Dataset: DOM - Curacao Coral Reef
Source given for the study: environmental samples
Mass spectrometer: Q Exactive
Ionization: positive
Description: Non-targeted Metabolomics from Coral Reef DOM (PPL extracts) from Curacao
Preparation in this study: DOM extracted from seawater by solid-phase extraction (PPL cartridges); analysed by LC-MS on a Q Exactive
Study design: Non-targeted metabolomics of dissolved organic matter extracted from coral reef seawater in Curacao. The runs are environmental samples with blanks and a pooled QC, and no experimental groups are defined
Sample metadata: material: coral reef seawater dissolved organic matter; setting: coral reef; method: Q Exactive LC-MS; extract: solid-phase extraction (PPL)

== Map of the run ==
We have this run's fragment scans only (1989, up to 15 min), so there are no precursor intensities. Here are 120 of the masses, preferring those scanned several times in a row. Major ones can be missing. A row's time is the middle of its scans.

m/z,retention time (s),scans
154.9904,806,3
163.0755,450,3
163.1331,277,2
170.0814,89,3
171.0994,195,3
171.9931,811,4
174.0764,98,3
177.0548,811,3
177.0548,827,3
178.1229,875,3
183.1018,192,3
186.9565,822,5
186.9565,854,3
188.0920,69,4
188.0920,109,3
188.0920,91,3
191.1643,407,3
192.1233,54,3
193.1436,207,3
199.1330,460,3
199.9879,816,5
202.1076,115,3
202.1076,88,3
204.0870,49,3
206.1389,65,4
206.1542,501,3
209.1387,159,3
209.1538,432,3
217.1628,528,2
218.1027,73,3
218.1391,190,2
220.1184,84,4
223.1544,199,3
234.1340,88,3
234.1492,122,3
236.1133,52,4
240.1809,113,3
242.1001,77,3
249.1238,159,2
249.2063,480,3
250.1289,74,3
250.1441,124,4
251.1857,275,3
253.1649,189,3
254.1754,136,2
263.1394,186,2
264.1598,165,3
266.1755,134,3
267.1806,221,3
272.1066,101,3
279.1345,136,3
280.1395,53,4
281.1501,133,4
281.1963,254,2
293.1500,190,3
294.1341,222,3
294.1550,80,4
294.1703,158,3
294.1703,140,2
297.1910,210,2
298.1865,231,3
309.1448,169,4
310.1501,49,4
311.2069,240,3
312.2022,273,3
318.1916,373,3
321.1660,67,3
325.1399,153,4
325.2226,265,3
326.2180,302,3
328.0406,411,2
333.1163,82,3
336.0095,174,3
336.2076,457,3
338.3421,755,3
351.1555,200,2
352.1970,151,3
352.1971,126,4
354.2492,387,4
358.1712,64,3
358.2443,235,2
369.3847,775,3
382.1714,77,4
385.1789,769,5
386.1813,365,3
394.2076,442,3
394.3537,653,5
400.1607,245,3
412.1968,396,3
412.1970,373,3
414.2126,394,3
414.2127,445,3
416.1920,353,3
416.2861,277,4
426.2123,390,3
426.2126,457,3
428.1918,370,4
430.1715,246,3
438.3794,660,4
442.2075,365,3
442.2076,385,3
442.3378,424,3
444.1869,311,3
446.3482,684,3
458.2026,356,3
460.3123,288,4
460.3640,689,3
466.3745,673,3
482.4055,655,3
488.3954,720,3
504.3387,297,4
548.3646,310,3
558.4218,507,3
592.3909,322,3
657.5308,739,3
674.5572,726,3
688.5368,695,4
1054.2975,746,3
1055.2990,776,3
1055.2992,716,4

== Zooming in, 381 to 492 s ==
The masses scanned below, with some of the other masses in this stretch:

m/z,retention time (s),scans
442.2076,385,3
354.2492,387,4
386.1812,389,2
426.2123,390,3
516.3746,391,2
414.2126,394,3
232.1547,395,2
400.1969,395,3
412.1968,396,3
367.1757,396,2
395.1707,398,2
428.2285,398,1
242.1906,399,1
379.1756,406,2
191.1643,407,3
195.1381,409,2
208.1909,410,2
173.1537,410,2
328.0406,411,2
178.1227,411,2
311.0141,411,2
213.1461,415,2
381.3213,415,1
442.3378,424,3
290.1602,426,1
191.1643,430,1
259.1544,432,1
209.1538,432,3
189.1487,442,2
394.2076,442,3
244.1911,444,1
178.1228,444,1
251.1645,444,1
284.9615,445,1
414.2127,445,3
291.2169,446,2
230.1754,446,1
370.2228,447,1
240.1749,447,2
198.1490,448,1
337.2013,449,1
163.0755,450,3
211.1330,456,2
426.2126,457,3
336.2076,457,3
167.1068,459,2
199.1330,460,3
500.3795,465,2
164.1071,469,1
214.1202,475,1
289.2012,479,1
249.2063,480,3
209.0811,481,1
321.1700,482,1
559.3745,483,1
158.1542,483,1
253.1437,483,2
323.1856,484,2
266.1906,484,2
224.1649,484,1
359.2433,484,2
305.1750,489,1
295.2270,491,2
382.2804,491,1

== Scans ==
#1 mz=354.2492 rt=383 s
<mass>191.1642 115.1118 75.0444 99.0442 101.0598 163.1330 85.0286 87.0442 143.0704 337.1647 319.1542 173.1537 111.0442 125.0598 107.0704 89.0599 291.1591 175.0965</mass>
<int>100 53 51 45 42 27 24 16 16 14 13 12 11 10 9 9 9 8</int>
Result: C16H36NO7+; most likely C16H32O7 as [M+NH4]+. No structure assigned.

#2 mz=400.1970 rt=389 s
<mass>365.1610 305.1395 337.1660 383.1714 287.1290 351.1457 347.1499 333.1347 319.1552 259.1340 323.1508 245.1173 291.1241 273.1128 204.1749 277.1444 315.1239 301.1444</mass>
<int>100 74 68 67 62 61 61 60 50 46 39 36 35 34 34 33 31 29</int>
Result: The ion is C19H30NO8+.

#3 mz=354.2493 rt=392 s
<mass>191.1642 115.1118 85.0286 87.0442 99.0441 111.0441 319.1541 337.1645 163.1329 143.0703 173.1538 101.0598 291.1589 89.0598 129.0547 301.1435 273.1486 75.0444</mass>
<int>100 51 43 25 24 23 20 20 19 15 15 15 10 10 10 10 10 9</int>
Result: C16H36NO7+; most likely C16H32O7 as [M+NH4]+. No structure assigned.

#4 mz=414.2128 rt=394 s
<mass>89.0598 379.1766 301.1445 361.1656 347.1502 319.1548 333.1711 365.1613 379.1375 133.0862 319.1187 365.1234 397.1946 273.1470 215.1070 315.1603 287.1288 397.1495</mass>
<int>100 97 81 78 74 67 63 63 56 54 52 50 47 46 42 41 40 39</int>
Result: C20H32NO8+; most likely C20H28O8 as [M+NH4]+. No structure assigned.

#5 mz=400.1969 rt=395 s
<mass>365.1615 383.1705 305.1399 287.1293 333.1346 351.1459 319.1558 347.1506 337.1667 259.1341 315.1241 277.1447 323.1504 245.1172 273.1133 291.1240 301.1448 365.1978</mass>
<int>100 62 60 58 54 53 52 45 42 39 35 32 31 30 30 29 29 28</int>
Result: C19H30NO8+; most likely C19H26O8 as [M+NH4]+. No structure assigned.

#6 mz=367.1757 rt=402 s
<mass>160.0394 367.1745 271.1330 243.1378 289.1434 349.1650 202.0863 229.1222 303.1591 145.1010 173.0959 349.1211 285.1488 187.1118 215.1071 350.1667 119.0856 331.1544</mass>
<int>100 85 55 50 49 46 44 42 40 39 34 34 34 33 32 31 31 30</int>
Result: C19H27O7+; most likely C19H26O7 as [M+H]+. No structure assigned.

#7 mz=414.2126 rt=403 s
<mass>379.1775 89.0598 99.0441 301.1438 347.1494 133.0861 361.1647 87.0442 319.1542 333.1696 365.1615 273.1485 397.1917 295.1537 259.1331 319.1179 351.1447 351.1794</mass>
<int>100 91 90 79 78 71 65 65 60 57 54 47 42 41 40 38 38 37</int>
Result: C20H32NO8+; most likely C20H28O8 as [M+NH4]+. No structure assigned.

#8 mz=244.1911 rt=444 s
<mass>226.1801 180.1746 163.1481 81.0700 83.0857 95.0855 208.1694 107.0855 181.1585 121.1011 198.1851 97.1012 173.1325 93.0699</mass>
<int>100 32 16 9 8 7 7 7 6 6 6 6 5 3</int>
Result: C13H26NO3+; most likely C13H25NO3 as [M+H]+. No structure assigned. Class: Fatty Acyls.
Chance of each structure for C13H25NO3 [M+H]+: 13-amino-13-oxotridecanoic acid, NC(=O)CCCCCCCCCCCC(=O)O (in silico) 0.21; other 0.79

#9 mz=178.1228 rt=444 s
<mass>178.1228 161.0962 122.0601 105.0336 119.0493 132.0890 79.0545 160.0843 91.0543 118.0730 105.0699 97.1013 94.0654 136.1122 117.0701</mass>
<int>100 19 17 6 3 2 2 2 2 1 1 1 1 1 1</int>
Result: C11H16NO+; most likely C11H15NO as [M+H]+. No structure assigned. Class: Benzene and substituted derivatives.
Chance of each structure for C11H15NO [M+H]+: 4-tert-butylbenzamide, CC(C)(C)c1ccc(C(N)=O)cc1 0.11; other 0.89

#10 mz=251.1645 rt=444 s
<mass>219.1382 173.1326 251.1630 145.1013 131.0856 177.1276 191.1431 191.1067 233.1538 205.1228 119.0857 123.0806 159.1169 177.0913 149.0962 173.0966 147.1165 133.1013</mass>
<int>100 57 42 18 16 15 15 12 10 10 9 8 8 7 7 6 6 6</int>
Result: Level 3: related to the [M+H]+ ion of Methyl jasmonate, CCC=CCC1C(=O)CCC1CC(=O)OC, with +C2H2 (+26.0157 Da). Likely C15H22O3, observed as [M+H]+. Reads as C2H2 more (two carbons and a double bond). The formula is firmer than the structure.

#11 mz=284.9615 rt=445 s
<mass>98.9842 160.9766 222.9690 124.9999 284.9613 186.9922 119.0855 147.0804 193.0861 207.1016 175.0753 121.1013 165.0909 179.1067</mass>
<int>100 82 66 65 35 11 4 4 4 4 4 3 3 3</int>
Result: Level 3: C6H12Cl3O4P | [M+H]+ | Tris(2-chloroethyl) phosphate or isomer | O=P(OCCCl)(OCCCl)OCCCl. Belongs to Organic acids and derivatives > Organic phosphoric acids and derivatives.

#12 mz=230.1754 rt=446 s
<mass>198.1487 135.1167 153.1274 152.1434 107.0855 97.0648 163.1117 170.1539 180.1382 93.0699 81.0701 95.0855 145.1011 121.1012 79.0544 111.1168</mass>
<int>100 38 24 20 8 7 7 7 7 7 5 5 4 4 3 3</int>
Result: C12H24NO3+; most likely C12H23NO3 as [M+H]+. No structure assigned. Class: Fatty Acyls.

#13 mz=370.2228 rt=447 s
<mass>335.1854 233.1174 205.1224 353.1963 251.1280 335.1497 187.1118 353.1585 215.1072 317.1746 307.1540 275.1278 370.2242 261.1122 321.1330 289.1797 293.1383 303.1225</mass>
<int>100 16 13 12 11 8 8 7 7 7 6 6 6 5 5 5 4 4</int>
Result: C19H32NO6+; most likely C19H28O6 as [M+NH4]+. No structure assigned.

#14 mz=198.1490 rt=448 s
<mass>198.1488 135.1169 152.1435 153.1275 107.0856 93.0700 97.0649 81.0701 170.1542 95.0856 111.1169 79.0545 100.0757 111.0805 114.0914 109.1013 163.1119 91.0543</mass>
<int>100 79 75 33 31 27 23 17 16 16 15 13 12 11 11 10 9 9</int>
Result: The ion is C11H20NO2+.

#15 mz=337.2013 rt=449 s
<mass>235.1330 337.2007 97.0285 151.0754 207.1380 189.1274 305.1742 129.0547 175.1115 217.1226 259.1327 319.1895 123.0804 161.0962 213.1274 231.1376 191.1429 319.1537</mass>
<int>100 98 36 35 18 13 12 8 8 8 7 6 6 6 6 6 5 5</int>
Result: C19H29O5+; most likely C19H28O5 as [M+H]+. No structure assigned.

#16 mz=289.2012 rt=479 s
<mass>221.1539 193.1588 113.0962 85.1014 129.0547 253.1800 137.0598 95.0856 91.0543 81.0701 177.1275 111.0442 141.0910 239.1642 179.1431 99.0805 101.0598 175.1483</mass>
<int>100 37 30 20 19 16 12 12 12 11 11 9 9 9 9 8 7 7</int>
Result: C15H29O5+; most likely C15H28O5 as [M+H]+. No structure assigned.

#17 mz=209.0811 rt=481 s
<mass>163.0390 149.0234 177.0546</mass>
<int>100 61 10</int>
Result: The ion is C11H13O4+. Class: Benzene and substituted derivatives.

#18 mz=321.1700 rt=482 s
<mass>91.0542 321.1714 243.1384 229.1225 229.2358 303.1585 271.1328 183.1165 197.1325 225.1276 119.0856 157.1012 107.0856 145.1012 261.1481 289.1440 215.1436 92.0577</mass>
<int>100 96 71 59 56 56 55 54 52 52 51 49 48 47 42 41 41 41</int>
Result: C18H25O5+; most likely C18H24O5 as [M+H]+. No structure assigned.
Chance of each structure for C18H26O6 [M+H-H2O]+: COC1OC(=O)CC2C3(C)CCCC(C)(C(C)=O)C3C(O)C3OC132 0.19; other 0.81

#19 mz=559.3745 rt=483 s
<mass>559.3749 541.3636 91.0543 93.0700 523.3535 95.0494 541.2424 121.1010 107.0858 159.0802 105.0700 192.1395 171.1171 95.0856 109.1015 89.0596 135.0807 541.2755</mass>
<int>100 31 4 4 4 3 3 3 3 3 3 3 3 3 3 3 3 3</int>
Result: Best ion formula, uncertain: C32H51N2O6+.

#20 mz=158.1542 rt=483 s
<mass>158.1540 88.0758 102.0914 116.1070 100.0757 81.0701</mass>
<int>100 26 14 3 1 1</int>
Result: C9H20NO+; most likely C9H19NO as [M+H]+. No structure assigned.

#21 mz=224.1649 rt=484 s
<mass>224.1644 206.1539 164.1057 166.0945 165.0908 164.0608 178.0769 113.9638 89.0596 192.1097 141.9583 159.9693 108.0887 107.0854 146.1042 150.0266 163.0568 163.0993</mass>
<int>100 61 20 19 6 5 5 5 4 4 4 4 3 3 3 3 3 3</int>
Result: The ion is C13H22NO2+.

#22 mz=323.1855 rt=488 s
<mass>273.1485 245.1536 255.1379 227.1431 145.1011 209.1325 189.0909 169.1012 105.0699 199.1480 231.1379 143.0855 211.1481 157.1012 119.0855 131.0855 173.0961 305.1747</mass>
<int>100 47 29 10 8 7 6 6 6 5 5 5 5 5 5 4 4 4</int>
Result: C18H27O5+; most likely C18H26O5 as [M+H]+. No structure assigned.

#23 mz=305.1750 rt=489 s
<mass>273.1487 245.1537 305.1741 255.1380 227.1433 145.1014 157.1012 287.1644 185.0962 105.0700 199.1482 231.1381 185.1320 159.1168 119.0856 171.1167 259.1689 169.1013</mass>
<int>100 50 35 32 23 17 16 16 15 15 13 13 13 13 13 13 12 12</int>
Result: The ion is C18H25O4+.

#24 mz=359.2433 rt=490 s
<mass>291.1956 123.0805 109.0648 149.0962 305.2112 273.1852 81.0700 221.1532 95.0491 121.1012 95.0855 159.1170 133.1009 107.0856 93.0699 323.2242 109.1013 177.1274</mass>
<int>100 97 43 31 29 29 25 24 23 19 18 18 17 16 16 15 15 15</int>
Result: C19H35O6+; most likely C19H34O6 as [M+H]+. No structure assigned. Class: Fatty Acyls.

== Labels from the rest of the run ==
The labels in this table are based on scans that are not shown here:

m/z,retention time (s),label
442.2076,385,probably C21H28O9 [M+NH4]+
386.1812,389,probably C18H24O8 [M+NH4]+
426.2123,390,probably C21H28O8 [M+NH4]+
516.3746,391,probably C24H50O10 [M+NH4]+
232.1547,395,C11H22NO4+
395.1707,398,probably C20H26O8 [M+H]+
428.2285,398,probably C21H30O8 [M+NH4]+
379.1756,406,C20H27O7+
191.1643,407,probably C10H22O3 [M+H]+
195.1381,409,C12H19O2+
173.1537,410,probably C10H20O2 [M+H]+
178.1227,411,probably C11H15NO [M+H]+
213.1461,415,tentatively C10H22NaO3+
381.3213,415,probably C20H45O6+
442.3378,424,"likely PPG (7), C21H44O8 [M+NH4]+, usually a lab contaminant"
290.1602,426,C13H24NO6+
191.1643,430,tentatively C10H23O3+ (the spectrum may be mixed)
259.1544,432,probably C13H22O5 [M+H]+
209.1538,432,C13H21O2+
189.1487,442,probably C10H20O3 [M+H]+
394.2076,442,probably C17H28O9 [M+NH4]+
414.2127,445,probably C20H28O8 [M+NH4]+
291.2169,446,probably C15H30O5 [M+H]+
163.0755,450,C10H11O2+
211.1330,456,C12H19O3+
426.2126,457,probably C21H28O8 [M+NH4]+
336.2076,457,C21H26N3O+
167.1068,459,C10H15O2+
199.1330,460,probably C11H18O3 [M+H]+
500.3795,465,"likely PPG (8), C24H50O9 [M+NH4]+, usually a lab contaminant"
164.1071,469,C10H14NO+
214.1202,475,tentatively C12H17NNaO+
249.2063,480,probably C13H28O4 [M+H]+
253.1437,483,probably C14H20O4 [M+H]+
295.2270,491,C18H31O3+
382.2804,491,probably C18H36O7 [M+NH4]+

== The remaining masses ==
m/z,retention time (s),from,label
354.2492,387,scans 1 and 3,probably C16H32O7 [M+NH4]+
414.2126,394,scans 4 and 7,probably C20H28O8 [M+NH4]+
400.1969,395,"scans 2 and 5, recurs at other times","probably C19H26O8 [M+NH4]+ (perhaps background, or a peak's tail)"
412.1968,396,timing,probably [M+NH4]+ of the molecule that gives 395.1707 (C20H26O8)
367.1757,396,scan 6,probably C19H26O7 [M+H]+
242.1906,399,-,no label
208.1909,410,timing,probably [M+NH4]+ of the molecule that gives 191.1643 (C10H22O3)
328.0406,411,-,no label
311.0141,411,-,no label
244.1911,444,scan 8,probably C13H25NO3 [M+H]+
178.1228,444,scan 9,probably C11H15NO [M+H]+
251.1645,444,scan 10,probably C15H22O3 [M+H]+
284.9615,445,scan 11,"tentatively Tris(2-chloroethyl) phosphate or an isomer, C6H12Cl3O4P [M+H]+, usually a lab contaminant"
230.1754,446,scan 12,probably C12H23NO3 [M+H]+
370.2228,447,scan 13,probably C19H28O6 [M+NH4]+
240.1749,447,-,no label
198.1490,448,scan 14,C11H20NO2+
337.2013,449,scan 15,probably C19H28O5 [M+H]+
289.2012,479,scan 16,probably C15H28O5 [M+H]+
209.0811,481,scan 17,C11H13O4+
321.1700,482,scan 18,probably C18H24O5 [M+H]+
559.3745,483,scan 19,tentatively C32H51N2O6+
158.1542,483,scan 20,probably C9H19NO [M+H]+
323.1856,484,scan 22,probably C18H26O5 [M+H]+
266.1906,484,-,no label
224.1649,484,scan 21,C13H22NO2+
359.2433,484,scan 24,probably C19H34O6 [M+H]+
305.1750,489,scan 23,C18H25O4+

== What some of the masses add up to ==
- At 398 s, 2 masses probably come from one molecule, C20H26O8: 395.1707 [M+H]+ and 412.1968 [M+NH4]+.
- At 407 s, 2 masses probably come from one molecule, C10H22O3: 191.1643 [M+H]+ and 208.1909 [M+NH4]+.